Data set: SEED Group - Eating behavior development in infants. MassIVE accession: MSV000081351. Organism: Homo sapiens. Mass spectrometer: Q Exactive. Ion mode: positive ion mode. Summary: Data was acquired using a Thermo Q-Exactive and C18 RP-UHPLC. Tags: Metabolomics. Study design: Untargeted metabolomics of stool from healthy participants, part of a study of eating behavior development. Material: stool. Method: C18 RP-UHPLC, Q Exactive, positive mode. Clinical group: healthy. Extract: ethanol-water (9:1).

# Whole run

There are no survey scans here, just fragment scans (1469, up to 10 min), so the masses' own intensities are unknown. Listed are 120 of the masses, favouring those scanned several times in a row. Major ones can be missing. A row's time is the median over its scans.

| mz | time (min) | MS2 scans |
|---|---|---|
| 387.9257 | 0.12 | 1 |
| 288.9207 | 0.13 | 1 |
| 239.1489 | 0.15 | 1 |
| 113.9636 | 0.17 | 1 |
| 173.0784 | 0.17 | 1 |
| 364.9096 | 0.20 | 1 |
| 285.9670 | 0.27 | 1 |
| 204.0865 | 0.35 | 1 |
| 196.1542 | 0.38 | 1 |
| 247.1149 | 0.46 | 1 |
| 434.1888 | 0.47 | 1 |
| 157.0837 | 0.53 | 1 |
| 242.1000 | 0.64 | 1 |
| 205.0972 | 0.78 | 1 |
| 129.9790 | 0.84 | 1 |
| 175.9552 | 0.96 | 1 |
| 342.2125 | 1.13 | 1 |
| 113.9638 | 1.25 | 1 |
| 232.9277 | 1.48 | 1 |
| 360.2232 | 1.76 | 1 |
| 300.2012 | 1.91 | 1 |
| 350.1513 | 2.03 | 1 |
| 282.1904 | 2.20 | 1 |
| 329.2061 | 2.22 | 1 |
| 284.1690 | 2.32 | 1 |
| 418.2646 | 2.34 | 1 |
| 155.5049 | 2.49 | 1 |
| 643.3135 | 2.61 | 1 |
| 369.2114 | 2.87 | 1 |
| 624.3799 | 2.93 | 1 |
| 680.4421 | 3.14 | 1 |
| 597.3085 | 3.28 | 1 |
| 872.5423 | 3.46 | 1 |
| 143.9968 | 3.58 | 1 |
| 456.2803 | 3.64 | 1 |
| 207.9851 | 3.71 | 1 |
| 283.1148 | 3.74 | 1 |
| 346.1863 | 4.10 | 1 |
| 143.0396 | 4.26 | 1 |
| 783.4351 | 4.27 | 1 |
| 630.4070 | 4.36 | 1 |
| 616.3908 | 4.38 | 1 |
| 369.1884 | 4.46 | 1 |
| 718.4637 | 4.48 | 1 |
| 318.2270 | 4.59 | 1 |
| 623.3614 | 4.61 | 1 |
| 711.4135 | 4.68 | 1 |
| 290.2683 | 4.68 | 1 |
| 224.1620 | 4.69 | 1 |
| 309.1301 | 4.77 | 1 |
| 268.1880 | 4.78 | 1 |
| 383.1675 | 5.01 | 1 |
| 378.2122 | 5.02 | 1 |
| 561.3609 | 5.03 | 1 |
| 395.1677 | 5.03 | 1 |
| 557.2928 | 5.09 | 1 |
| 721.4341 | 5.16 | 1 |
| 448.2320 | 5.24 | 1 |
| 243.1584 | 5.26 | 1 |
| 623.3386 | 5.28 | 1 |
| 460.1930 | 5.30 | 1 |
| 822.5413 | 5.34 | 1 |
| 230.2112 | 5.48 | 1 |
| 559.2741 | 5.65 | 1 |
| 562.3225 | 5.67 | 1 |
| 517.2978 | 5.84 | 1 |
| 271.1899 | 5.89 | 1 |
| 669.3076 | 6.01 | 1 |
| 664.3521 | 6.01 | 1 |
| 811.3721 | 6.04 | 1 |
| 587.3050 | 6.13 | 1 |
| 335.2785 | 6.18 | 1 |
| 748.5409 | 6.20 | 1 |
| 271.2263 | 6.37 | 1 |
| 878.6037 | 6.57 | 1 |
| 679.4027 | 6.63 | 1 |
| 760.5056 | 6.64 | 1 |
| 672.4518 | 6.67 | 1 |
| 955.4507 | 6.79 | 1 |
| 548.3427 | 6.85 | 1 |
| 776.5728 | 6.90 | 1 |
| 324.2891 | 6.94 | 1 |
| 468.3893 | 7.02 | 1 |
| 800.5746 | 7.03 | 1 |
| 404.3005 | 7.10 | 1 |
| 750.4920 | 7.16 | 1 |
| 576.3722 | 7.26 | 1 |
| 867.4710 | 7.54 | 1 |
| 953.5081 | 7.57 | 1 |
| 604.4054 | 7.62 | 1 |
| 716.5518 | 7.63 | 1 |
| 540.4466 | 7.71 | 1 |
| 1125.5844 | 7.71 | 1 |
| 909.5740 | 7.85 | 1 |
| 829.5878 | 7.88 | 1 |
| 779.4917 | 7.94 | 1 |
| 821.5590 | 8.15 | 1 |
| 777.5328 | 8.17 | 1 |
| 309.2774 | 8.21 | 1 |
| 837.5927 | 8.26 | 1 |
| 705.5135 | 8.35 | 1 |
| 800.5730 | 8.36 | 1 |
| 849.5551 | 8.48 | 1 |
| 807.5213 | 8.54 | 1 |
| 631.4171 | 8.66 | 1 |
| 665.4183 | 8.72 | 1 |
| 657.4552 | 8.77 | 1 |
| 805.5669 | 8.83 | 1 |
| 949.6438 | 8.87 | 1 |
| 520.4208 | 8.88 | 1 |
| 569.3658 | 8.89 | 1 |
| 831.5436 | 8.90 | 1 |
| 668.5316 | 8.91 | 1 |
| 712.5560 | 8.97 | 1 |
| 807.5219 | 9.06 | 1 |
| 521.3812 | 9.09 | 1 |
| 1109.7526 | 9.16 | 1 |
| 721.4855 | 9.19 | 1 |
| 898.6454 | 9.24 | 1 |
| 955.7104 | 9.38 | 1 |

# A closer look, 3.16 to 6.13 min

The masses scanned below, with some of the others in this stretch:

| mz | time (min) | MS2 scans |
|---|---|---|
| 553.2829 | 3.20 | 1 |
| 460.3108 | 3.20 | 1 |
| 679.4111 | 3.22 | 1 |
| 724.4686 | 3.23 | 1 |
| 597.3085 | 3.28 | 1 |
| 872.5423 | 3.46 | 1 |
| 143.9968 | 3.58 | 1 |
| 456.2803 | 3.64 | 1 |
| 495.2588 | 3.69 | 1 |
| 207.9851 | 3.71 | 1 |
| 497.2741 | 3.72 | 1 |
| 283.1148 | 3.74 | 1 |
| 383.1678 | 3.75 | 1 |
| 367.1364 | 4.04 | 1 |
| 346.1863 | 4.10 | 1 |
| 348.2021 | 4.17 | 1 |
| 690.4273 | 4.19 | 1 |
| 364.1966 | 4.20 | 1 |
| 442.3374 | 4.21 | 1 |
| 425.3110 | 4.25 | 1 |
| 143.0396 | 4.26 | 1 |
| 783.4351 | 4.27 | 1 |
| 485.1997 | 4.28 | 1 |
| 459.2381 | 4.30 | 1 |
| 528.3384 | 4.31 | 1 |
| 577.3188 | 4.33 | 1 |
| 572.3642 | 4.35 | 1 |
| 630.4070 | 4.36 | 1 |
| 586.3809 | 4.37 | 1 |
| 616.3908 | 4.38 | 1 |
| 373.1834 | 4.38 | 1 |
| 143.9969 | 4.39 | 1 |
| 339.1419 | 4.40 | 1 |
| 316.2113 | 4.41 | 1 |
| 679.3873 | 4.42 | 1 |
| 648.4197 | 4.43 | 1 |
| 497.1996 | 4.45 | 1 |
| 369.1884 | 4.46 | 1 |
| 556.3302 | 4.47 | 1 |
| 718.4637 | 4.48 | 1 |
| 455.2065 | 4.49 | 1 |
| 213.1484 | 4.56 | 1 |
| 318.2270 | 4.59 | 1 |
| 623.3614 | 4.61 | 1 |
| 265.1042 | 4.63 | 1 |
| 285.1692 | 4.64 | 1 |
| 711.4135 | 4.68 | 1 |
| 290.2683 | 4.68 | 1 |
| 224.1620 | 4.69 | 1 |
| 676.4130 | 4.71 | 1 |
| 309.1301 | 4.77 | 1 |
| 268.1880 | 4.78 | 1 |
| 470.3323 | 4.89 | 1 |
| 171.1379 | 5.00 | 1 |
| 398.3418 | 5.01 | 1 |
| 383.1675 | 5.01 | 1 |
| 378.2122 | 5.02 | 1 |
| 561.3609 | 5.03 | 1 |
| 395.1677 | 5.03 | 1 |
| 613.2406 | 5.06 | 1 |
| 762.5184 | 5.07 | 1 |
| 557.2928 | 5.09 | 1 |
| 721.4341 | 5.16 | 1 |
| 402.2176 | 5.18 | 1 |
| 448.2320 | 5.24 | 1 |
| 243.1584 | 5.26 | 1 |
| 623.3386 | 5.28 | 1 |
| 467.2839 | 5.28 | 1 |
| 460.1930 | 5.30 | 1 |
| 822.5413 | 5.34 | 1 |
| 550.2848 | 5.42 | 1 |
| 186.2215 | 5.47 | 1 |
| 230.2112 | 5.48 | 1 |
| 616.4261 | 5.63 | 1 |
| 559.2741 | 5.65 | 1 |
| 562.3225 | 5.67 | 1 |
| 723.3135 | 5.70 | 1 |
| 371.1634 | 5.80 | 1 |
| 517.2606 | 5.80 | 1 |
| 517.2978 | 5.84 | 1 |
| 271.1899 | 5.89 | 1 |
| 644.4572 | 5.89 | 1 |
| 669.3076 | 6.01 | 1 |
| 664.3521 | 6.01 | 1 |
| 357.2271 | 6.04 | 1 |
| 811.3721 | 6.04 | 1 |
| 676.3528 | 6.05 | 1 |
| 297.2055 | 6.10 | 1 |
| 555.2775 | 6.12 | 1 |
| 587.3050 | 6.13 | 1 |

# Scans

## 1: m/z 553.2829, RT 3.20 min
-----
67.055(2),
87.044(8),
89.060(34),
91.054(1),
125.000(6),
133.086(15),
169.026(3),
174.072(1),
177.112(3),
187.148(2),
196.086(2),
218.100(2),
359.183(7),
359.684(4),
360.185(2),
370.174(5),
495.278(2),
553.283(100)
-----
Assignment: Best ion formula, uncertain: C23H46NaO13+. This ion alone may not settle the call. Confidence 0.64.
Peaks: 67.055 C5H7+; 87.044 C4H7O2+; 89.060 C4H9O2+; 177.112 C8H17O4+; 187.148 C14H19+; 495.278 C21H44NaO11+; 553.283 precursor

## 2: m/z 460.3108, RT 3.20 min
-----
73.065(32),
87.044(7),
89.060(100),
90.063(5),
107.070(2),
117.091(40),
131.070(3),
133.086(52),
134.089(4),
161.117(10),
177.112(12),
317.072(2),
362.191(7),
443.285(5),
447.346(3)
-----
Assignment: Likely PEG-10EO, CCOCCOCCOCCOCCOCCOCCOCCOCCOCCO (C20H42O10, [M+NH4]+). Confidence 0.74.
Peaks: 73.065 C4H9O+ (*CCOCC); 87.044 C4H7O2+; 89.060 C4H9O2+; 117.091 C6H13O2+ (*CCOCCOCC); 161.117 C8H17O3+ (*CCOCCOCCOCC); 177.112 C8H17O4+; 443.285 C20H43O10+
Structure candidates for C20H42O10 [M+NH4]+, most likely first: 74% PEG-10EO, CCOCCOCCOCCOCCOCCOCCOCCOCCOCCO; 26% other

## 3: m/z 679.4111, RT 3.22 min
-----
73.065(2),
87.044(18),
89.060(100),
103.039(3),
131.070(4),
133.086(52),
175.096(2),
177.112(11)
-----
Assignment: Likely HO-PEG15-OH, OCCOCCOCCOCCOCCOCCOCCOCCOCCOCCOCCOCCOCCOCCOCCO (C30H62O16, [M+H]+). Confidence 0.86. Class: Organooxygen compounds.
Peaks: 87.044 C4H7O2+; 89.060 C4H9O2+ (*CCOCCO); 131.070 C6H11O3+; 177.112 C8H17O4+ (*CCOCCOCCOCCO)
Structure candidates for C30H62O16 [M+H]+, most likely first: 86% HO-PEG15-OH, OCCOCCOCCOCCOCCOCCOCCOCCOCCOCCOCCOCCOCCOCCOCCO; 14% other

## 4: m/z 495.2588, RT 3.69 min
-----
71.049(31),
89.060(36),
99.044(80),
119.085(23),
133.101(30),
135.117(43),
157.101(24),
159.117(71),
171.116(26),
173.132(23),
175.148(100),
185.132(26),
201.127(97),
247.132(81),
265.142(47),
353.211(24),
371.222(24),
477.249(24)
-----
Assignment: Ion formula C26H39O9+; adduct and structure open. Confidence 0.92.
Peaks: 71.049 C4H7O+; 89.060 C4H9O2+; 99.044 C5H7O2+; 119.085 C9H11+; 135.117 C10H15+; 157.101 C12H13+; 159.117 C12H15+; 171.116 C13H15+; 173.132 C13H17+; 175.148 C13H19+; 185.132 C14H17+; 201.127 C14H17O+; 247.132 C15H19O3+; 265.142 C15H21O4+; 353.211 C23H29O3+; 371.222 C23H31O4+; 477.249 C26H37O8+

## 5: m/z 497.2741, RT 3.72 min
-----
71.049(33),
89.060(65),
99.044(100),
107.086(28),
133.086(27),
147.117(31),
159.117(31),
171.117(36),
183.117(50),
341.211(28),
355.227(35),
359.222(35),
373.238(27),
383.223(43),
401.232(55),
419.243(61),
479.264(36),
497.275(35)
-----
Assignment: Ion formula C26H41O9+; adduct and structure open. Confidence 0.99.
Peaks: 71.049 C4H7O+; 89.060 C4H9O2+; 99.044 C5H7O2+; 107.086 C8H11+; 147.117 C11H15+; 159.117 C12H15+; 171.117 C13H15+; 183.117 C14H15+; 355.227 C23H31O3+; 359.222 C22H31O4+; 373.238 C23H33O4+; 383.223 C24H31O4+; 401.232 C24H33O5+; 419.243 C24H35O6+; 479.264 C26H39O8+; 497.275 precursor

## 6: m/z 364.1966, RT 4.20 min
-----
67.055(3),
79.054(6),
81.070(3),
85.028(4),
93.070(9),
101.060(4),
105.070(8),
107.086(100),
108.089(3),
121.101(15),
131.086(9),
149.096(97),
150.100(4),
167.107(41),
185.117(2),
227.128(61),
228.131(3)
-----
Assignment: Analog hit: 12:4+3O fatty acyl hexoside | O=C(O)CC1CCC(=O)C1CC=CCCOC1OC(CO)C(O)C(O)C1O | [M+NH4]+ | delta -42.0106 | -C2H2O. (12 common, 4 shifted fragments) Ion C16H30NO8+, neutral C16H26O8. Treat the relationship as a lead only.
Peaks: 67.055 C5H7+; 79.054 C6H7+; 81.070 C6H9+; 85.028 C4H5O2+; 93.070 C7H9+; 105.070 C8H9+; 107.086 C8H11+; 121.101 C9H13+; 131.086 C10H11+; 149.096 C10H13O+; 167.107 C10H15O2+; 185.117 C10H17O3+; 227.128 C12H19O4+

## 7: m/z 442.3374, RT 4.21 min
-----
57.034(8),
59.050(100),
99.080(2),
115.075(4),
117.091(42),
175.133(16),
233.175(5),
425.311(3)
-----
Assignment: Likely PPG (7), CC(O)COC(C)COC(C)COC(C)COC(C)COC(C)COC(C)CO (C21H44O8, [M+NH4]+). Confidence 0.86. Class: Organooxygen compounds.
Peaks: 57.034 C3H5O+; 59.050 C3H7O+; 115.075 C6H11O2+; 117.091 C6H13O2+; 175.133 C9H19O3+; 233.175 C12H25O4+
Structure candidates for C21H44O8 [M+NH4]+, most likely first: 86% PPG (7), CC(O)COC(C)COC(C)COC(C)COC(C)COC(C)COC(C)CO; 3% CC(O)COCC(C)OCC(C)OCC(C)OCC(C)OCC(C)OCC(C)O; 11% other

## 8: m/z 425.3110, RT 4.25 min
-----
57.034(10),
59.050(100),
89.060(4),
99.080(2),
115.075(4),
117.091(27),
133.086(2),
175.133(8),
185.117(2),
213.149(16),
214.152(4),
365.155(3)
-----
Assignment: Elutes with scan 7, and together they fit one molecule, C21H44O8, as [M+NH4]+ there and [M+H]+ here. The ion is then C21H45O8+.
Peaks: 57.034 C3H5O+; 59.050 C3H7O+; 117.091 C6H13O2+; 175.133 C9H19O3+; 213.149 C12H21O3+
Structure candidates for C21H44O8 [M+H]+, most likely first: 25% PPG (7), CC(O)COC(C)COC(C)COC(C)COC(C)COC(C)COC(C)CO; 75% other

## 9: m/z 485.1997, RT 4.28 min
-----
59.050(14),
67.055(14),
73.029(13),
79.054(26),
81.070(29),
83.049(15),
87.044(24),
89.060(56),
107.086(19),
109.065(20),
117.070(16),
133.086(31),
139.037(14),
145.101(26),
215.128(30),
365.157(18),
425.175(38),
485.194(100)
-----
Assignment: Low-mass fragments fit 145.101 C11H13+, 117.070 C9H9+, 109.065 C7H9O+, 107.086 C8H11+, 89.060 C4H9O2+, 87.044 C4H7O2+, 83.049 C5H7O+, 81.070 C6H9+, 79.054 C6H7+, 73.029 C3H5O2+, 67.055 C5H7+, 59.050 C3H7O+. Commonly read as 89.060 (polyethylene glycol unit), though other structures fit.

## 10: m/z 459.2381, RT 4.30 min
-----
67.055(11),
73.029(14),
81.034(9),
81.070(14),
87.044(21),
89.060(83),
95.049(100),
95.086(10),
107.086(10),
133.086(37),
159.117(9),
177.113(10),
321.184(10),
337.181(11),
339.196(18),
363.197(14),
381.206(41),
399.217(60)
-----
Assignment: Ion formula C26H35O7+; adduct and structure open. Confidence 1.00.
Peaks: 67.055 C5H7+; 73.029 C3H5O2+; 81.034 C5H5O+; 81.070 C6H9+; 87.044 C4H7O2+; 95.049 C6H7O+; 95.086 C7H11+; 107.086 C8H11+; 159.117 C12H15+; 321.184 C22H25O2+; 337.181 C22H25O3+; 339.196 C22H27O3+; 363.197 C24H27O3+; 381.206 C24H29O4+; 399.217 C24H31O5+

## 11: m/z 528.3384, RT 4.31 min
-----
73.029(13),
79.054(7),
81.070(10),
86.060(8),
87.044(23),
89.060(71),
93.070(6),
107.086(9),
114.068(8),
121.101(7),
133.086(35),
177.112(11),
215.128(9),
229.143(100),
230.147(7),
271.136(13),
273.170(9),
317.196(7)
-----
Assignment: Likely formula C24H46O11 ([M+NH4]+, ion C24H50NO11+). Confidence 0.86.
Peaks: 73.029 C3H5O2+; 79.054 C6H7+; 81.070 C6H9+; 87.044 C4H7O2+; 89.060 C4H9O2+; 93.070 C7H9+; 107.086 C8H11+; 121.101 C9H13+; 177.112 C8H17O4+; 215.128 C11H19O4+; 229.143 C12H21O4+; 273.170 C14H25O5+

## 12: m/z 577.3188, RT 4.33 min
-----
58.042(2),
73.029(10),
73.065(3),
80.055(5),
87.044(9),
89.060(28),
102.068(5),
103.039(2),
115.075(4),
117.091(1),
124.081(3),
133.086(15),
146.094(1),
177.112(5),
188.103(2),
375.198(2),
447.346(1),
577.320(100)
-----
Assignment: [M+Na]+ of C26H50O12; best candidate, uncertain: O=C(CCCCCCCCC(=O)OCCOCCOCCOCCO)OCCOCCOCCOCCO. This ion alone may not settle the call. Confidence 0.61.
Peaks: 73.029 C3H5O2+; 73.065 C4H9O+; 87.044 C4H7O2+; 89.060 C4H9O2+; 103.039 C4H7O3+; 115.075 C6H11O2+; 117.091 C6H13O2+; 177.112 C8H17O4+; 375.198 C16H32NaO8+; 577.320 precursor

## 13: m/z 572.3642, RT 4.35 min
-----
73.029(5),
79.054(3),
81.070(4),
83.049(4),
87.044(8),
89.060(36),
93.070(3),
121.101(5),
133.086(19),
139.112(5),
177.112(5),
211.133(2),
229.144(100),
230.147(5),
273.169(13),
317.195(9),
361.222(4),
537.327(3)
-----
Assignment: Appears at about the same time as scan 12, and the two masses fit one molecule, C26H50O12, as [M+Na]+ there and [M+NH4]+ here. [M+NH4]+ of C26H50O12; best candidate, uncertain: O=C(CCCCCCCCC(=O)OCCOCCOCCOCCO)OCCOCCOCCOCCO. Confidence 0.65.
Peaks: 73.029 C3H5O2+; 87.044 C4H7O2+; 89.060 C4H9O2+; 121.101 C9H13+; 139.112 C9H15O+; 177.112 C8H17O4+; 229.144 C12H21O4+; 273.169 C14H25O5+
Structure candidates for C26H50O12 [M+NH4]+, most likely first: 65% O=C(CCCCCCCCC(=O)OCCOCCOCCOCCO)OCCOCCOCCOCCO; 35% other

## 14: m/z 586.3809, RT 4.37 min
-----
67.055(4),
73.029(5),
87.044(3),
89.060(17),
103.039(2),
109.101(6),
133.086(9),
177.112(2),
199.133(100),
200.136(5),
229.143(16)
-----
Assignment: Likely formula C27H52O12 ([M+NH4]+, ion C27H56NO12+). Confidence 0.80.
Peaks: 73.029 C3H5O2+; 89.060 C4H9O2+; 109.101 C8H13+; 199.133 C11H19O3+; 229.143 C12H21O4+

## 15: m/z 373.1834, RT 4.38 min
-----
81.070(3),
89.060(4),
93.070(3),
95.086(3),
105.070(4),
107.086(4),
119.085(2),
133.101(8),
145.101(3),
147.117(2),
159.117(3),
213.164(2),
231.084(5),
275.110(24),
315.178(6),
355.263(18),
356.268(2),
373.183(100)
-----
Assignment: Low-mass fragments fit 159.117 C12H15+, 147.117 C11H15+, 145.101 C11H13+, 119.085 C9H11+, 107.086 C8H11+, 105.070 C8H9+, 95.086 C7H11+, 93.070 C7H9+, 89.060 C4H9O2+, 81.070 C6H9+. Commonly read as 89.060 (polyethylene glycol unit), though other structures fit.

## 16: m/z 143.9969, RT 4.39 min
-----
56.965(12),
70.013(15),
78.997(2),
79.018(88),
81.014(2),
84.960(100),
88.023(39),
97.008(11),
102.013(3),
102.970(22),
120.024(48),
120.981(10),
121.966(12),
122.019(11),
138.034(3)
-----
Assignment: Reads as inorganic or metal-containing ion. This scan alone may not settle the call. Confidence 0.78.

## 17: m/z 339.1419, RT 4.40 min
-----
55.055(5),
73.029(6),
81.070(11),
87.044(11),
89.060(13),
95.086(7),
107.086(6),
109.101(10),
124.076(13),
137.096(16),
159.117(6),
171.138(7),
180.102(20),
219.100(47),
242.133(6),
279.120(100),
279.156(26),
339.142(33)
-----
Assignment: Likely formula C15H24O7 ([M+Na]+, ion C15H24NaO7+). Confidence 0.89.
Peaks: 55.055 C4H7+; 73.029 C3H5O2+; 81.070 C6H9+; 87.044 C4H7O2+; 89.060 C4H9O2+; 95.086 C7H11+; 107.086 C8H11+; 109.101 C8H13+; 137.096 C9H13O+; 159.117 C12H15+; 171.138 C10H19O2+; 219.100 C11H16NaO3+; 279.120 C13H20NaO5+; 339.142 precursor
Structure candidates for C15H24O7 [M+Na]+, most likely first: 9% CC(=O)OCC(OC(C)=O)C1(C)CCC(C(C)OC(C)=O)O1; 8% CC(=O)OC(C)C1OC(OC(C)=O)C(OC(C)=O)C(C)C1C; 7% CC(=O)OCC1CC(C)C(OC(C)=O)C(OC(C)=O)C(C)O1; 4% CCC1OC(COC(C)=O)C(OC(C)=O)C(C)C1OC(C)=O; 72% other

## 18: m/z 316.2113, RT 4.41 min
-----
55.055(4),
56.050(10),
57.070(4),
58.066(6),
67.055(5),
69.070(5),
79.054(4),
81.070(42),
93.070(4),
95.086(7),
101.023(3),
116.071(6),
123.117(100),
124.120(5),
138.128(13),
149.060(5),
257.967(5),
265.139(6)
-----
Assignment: Likely formula C16H29NO5 ([M+H]+, ion C16H30NO5+). Confidence 0.84.
Peaks: 56.050 C3H6N+; 58.066 C3H8N+; 67.055 C5H7+; 69.070 C5H9+; 81.070 C6H9+; 95.086 C7H11+; 116.071 C5H10NO2+; 123.117 C9H15+; 138.128 C9H16N+; 149.060 C9H9O2+
Structure candidates for C16H29NO5 [M+H]+, most likely first: 26% CCCON1C(C)(C)CC(OC(=O)CCC(=O)O)CC1(C)C; 3% CCCCC(C(=O)O)C(=O)OC1CC(C)(C)N(O)C(C)(C)C1; 71% other

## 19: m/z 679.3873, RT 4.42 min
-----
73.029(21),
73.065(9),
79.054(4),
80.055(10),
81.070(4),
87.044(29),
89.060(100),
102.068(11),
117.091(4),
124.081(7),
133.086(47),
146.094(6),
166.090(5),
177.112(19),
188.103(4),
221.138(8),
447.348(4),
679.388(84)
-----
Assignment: Best ion formula, uncertain: C31H60NaO14+. This ion alone may not settle the call. Confidence 0.77.
Peaks: 73.029 C3H5O2+; 73.065 C4H9O+; 79.054 C6H7+; 87.044 C4H7O2+; 89.060 C4H9O2+; 117.091 C6H13O2+; 177.112 C8H17O4+; 221.138 C10H21O5+; 447.348 C28H47O4+; 679.388 precursor

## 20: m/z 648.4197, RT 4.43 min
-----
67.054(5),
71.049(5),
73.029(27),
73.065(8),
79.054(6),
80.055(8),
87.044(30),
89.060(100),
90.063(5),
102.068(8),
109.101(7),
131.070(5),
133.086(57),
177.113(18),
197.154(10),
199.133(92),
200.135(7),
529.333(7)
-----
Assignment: Low-mass fragments fit 131.070 C6H11O3+, 109.101 C8H13+, 89.060 C4H9O2+, 87.044 C4H7O2+, 79.054 C6H7+, 73.065 C4H9O+, 73.029 C3H5O2+, 67.054 C5H7+. Commonly read as 89.060 (polyethylene glycol unit), though other structures fit. Tentative formulas, best first: C35H58N3O8+, score 0.10.

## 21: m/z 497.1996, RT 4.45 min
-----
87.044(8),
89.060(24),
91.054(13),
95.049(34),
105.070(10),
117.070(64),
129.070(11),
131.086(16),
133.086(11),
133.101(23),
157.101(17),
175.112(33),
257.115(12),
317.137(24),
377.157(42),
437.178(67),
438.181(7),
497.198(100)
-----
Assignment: Likely formula C22H34O11 ([M+Na]+, ion C22H34NaO11+). Confidence 0.80.
Peaks: 87.044 C4H7O2+; 89.060 C4H9O2+; 91.054 C7H7+; 95.049 C6H7O+; 105.070 C8H9+; 117.070 C9H9+; 129.070 C10H9+; 131.086 C10H11+; 157.101 C12H13+; 175.112 C12H15O+; 257.115 C14H18NaO3+; 317.137 C16H22NaO5+; 377.157 C18H26NaO7+; 437.178 C20H30NaO9+; 497.198 precursor

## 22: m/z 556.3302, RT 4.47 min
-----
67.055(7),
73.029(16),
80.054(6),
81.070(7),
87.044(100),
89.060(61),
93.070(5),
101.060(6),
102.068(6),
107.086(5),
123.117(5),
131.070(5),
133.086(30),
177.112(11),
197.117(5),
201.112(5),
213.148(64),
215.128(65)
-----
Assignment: Likely formula C25H46O12 ([M+NH4]+, ion C25H50NO12+). Confidence 0.92.
Peaks: 67.055 C5H7+; 73.029 C3H5O2+; 81.070 C6H9+; 87.044 C4H7O2+; 89.060 C4H9O2+; 93.070 C7H9+; 101.060 C5H9O2+; 107.086 C8H11+; 123.117 C9H15+; 131.070 C6H11O3+; 177.112 C8H17O4+; 197.117 C11H17O3+; 201.112 C10H17O4+; 213.148 C12H21O3+; 215.128 C11H19O4+

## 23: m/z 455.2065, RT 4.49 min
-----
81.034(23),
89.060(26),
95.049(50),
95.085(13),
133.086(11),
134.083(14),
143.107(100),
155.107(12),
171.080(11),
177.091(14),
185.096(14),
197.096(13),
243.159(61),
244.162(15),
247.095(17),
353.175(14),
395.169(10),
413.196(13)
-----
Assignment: Best ion formula, uncertain: C26H31O7+. Confidence 0.75.
Peaks: 81.034 C5H5O+; 95.049 C6H7O+; 95.085 C7H11+; 143.107 C8H15O2+; 155.107 C9H15O2+; 171.080 C12H11O+; 177.091 C11H13O2+; 185.096 C13H13O+; 197.096 C14H13O+; 243.159 C13H23O4+; 247.095 C14H15O4+; 353.175 C22H25O4+; 413.196 C24H29O6+

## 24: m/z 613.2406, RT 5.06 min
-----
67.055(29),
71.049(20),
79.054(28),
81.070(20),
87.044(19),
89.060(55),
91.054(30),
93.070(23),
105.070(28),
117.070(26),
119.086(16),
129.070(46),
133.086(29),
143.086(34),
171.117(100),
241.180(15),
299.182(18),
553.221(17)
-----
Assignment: Mass differences fit C2H4O2 to 553.221. Low-mass fragments fit 171.117 C13H15+, 143.086 C11H11+, 129.070 C10H9+, 119.086 C9H11+, 117.070 C9H9+, 105.070 C8H9+, 93.070 C7H9+, 91.054 C7H7+, 89.060 C4H9O2+, 87.044 C4H7O2+, 81.070 C6H9+, 79.054 C6H7+, 71.049 C4H7O+, 67.055 C5H7+. Commonly read as 91.054 (benzyl or tropylium), 89.060 (polyethylene glycol unit), though other structures fit. Tentative formulas, best first: C34H38NaO9+, score 0.24.

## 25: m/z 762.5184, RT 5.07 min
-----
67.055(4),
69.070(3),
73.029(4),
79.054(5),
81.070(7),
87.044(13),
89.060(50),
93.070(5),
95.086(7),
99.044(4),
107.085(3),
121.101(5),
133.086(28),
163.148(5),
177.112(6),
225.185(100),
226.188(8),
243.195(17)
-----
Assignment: Low-mass fragments fit 95.086 C7H11+, 89.060 C4H9O2+, 87.044 C4H7O2+, 81.070 C6H9+. Commonly read as 89.060 (polyethylene glycol unit), though other structures fit.

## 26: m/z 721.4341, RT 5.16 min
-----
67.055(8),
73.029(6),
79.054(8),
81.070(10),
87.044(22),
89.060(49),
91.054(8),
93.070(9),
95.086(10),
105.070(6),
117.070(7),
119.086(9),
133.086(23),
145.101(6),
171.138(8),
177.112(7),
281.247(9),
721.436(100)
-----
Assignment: Likely formula C34H66O14 ([M+Na]+, ion C34H66NaO14+). This ion alone may not settle the call. Confidence 0.91.
Peaks: 67.055 C5H7+; 73.029 C3H5O2+; 79.054 C6H7+; 81.070 C6H9+; 87.044 C4H7O2+; 89.060 C4H9O2+; 91.054 C7H7+; 93.070 C7H9+; 95.086 C7H11+; 105.070 C8H9+; 117.070 C9H9+; 119.086 C9H11+; 145.101 C11H13+; 171.138 C10H19O2+; 177.112 C8H17O4+; 281.247 C18H33O2+; 721.436 precursor

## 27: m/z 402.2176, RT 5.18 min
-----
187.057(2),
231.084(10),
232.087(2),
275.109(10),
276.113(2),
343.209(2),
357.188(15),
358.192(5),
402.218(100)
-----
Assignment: Likely formula C18H34O8 ([M+Na]+, ion C18H34NaO8+). Confidence 0.93. Class: Carboxylic acids and derivatives. The selected precursor is its M+1 isotope peak.

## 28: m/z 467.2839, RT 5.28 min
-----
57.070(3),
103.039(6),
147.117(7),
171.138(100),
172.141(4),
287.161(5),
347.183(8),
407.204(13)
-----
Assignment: Likely formula C22H42O10 ([M+H]+, ion C22H43O10+). Confidence 0.95.
Peaks: 103.039 C4H7O3+; 147.117 C11H15+; 171.138 C10H19O2+
Structure candidates for C22H42O10 [M+H]+, most likely first: 20% CCCCCCCC(=O)OCCOCCOCCOCCOCCOCCOCC(=O)O; 3% CCCCCCCC(=O)OCCOCC(OCCO)C1OCC(OCCO)C1OCCO (in silico); 77% other

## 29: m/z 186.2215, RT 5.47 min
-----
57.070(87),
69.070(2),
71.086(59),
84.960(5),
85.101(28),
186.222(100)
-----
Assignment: Ion formula C12H28N+; adduct and structure open. Confidence 1.00. Class: Organonitrogen compounds.
Peaks: 57.070 C4H9+; 71.086 C5H11+; 85.101 C6H13+; 186.222 precursor

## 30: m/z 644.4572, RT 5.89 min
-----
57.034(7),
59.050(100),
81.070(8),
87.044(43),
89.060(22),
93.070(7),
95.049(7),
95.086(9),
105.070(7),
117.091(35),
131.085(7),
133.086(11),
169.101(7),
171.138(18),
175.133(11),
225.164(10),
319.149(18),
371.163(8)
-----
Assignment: Likely formula C31H62O12 ([M+NH4]+, ion C31H66NO12+). Confidence 0.91.
Peaks: 57.034 C3H5O+; 59.050 C3H7O+; 81.070 C6H9+; 87.044 C4H7O2+; 89.060 C4H9O2+; 93.070 C7H9+; 95.049 C6H7O+; 95.086 C7H11+; 105.070 C8H9+; 117.091 C6H13O2+; 131.085 C10H11+; 169.101 C13H13+; 171.138 C10H19O2+; 175.133 C9H19O3+; 225.164 C17H21+

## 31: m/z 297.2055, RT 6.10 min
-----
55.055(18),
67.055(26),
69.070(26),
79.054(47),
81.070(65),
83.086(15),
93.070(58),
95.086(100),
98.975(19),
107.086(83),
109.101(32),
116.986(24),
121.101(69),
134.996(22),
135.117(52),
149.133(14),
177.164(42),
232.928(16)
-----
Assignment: Formula only (level 4): C17H28O4, [M+H]+.
Peaks: 55.055 C4H7+; 67.055 C5H7+; 69.070 C5H9+; 79.054 C6H7+; 81.070 C6H9+; 83.086 C6H11+; 93.070 C7H9+; 95.086 C7H11+; 107.086 C8H11+; 109.101 C8H13+; 121.101 C9H13+; 135.117 C10H15+; 149.133 C11H17+; 177.164 C13H21+

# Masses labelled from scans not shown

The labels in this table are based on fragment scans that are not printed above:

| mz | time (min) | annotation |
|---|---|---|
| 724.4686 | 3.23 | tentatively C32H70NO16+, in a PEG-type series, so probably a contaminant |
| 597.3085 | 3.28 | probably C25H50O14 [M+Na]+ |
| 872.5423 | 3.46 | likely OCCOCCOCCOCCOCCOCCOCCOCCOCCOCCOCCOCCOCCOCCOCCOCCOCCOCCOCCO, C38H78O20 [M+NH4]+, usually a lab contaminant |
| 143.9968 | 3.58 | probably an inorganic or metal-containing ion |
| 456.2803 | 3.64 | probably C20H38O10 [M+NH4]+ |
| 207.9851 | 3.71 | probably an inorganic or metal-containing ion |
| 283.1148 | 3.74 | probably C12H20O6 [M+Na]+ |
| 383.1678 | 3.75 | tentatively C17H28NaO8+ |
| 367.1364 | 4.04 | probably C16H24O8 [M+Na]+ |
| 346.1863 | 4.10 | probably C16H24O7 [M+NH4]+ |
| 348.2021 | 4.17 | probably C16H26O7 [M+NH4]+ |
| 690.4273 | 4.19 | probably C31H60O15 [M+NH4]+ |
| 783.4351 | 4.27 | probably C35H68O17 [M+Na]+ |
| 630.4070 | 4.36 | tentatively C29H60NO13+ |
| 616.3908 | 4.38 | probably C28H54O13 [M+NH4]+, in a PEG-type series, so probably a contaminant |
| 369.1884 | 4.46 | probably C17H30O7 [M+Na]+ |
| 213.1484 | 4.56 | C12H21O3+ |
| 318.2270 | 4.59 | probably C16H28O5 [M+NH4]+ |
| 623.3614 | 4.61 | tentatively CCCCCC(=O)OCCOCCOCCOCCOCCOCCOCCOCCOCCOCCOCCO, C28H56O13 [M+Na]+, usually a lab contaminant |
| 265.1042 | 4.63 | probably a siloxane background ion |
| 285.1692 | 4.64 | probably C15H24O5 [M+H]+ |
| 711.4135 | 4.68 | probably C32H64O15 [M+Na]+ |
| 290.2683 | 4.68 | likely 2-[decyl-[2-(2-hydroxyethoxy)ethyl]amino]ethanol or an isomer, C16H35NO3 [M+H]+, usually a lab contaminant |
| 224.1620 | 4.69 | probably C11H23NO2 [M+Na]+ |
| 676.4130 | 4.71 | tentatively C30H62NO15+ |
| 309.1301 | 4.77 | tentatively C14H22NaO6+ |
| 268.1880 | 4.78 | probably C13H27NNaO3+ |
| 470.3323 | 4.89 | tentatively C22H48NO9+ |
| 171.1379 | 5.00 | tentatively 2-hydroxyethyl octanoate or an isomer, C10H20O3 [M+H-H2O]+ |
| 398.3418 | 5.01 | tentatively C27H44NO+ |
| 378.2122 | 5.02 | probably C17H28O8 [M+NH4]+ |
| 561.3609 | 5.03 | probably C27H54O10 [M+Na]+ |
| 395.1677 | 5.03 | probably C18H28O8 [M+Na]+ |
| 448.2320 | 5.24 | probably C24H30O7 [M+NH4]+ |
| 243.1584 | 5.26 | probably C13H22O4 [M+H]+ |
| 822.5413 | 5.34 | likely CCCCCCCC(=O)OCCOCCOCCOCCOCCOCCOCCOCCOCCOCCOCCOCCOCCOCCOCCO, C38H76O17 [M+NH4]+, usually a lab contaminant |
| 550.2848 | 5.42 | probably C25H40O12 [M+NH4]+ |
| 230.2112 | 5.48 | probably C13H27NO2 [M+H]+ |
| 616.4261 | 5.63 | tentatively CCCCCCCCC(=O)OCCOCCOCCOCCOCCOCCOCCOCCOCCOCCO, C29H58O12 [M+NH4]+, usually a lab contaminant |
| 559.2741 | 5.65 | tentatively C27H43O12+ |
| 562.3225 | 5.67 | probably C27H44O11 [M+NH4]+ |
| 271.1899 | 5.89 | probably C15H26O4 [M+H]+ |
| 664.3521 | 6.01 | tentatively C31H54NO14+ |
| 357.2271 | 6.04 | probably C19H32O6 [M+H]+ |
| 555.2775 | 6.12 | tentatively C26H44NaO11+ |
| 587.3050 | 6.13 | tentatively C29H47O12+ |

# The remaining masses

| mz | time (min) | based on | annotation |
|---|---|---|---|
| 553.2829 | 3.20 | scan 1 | tentatively C23H46NaO13+ |
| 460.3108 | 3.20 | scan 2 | likely PEG-10EO, C20H42O10 [M+NH4]+, usually a lab contaminant |
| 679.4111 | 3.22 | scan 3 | likely HO-PEG15-OH, C30H62O16 [M+H]+, usually a lab contaminant |
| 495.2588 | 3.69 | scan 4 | C26H39O9+ |
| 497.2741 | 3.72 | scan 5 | C26H41O9+ |
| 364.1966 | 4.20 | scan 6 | probably C16H26O8 [M+NH4]+ |
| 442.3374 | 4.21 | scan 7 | likely PPG (7), C21H44O8 [M+NH4]+, usually a lab contaminant |
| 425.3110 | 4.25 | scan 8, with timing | probably [M+H]+ of the molecule that gives 442.3374 (likely PPG (7)), usually a lab contaminant |
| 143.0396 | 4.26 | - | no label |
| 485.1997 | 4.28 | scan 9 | no label |
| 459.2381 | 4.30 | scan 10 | C26H35O7+ |
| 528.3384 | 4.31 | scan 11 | probably C24H46O11 [M+NH4]+, in a PEG-type series, so probably a contaminant |
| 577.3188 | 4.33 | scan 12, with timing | probably [M+Na]+ of the molecule that gives 572.3642 (tentatively O=C(CCCCCCCCC(=O)OCCOCCOCCOCCO)OCCOCCOCCOCCO), usually a lab contaminant |
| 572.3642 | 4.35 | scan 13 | tentatively O=C(CCCCCCCCC(=O)OCCOCCOCCOCCO)OCCOCCOCCOCCO, C26H50O12 [M+NH4]+, usually a lab contaminant |
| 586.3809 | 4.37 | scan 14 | probably C27H52O12 [M+NH4]+ |
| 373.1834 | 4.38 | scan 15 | no label |
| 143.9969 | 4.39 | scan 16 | probably an inorganic or metal-containing ion |
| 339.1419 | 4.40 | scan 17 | probably C15H24O7 [M+Na]+ |
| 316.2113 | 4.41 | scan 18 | probably C16H29NO5 [M+H]+ |
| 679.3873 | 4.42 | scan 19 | tentatively C31H60NaO14+ |
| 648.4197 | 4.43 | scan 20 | no label |
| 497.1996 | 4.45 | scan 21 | probably C22H34O11 [M+Na]+ |
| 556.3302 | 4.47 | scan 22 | probably C25H46O12 [M+NH4]+ |
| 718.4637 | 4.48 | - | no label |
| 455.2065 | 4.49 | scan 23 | tentatively C26H31O7+ |
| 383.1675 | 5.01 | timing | probably [M+Na]+ of the molecule that gives 378.2122 (C17H28O8) |
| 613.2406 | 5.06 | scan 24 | no label |
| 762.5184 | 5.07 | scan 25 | no label |
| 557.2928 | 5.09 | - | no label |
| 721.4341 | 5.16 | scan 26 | probably C34H66O14 [M+Na]+ |
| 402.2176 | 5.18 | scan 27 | perhaps an isotope peak of C18H34NaO8+ |
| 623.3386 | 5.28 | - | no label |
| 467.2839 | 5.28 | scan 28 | probably C22H42O10 [M+H]+ |
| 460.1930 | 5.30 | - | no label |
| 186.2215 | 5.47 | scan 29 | C12H28N+ |
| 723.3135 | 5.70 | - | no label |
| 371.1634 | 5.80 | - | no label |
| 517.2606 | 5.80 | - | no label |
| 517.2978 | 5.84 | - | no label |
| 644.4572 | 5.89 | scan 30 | probably C31H62O12 [M+NH4]+ |
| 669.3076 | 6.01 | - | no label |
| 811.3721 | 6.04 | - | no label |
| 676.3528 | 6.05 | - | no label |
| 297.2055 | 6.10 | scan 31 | probably C17H28O4 [M+H]+ |

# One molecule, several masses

- At 4.21 min, 2 masses probably come from one molecule, likely PPG (7) (C21H44O8), usually a lab contaminant: 442.3374 [M+NH4]+ and 425.3110 [M+H]+.
- At 4.35 min, 2 masses probably come from one molecule, tentatively O=C(CCCCCCCCC(=O)OCCOCCOCCOCCO)OCCOCCOCCOCCO (C26H50O12), usually a lab contaminant: 572.3642 [M+NH4]+ and 577.3188 [M+Na]+.
- At 5.02 min, 2 masses probably come from one molecule, C17H28O8: 378.2122 [M+NH4]+ and 383.1675 [M+Na]+.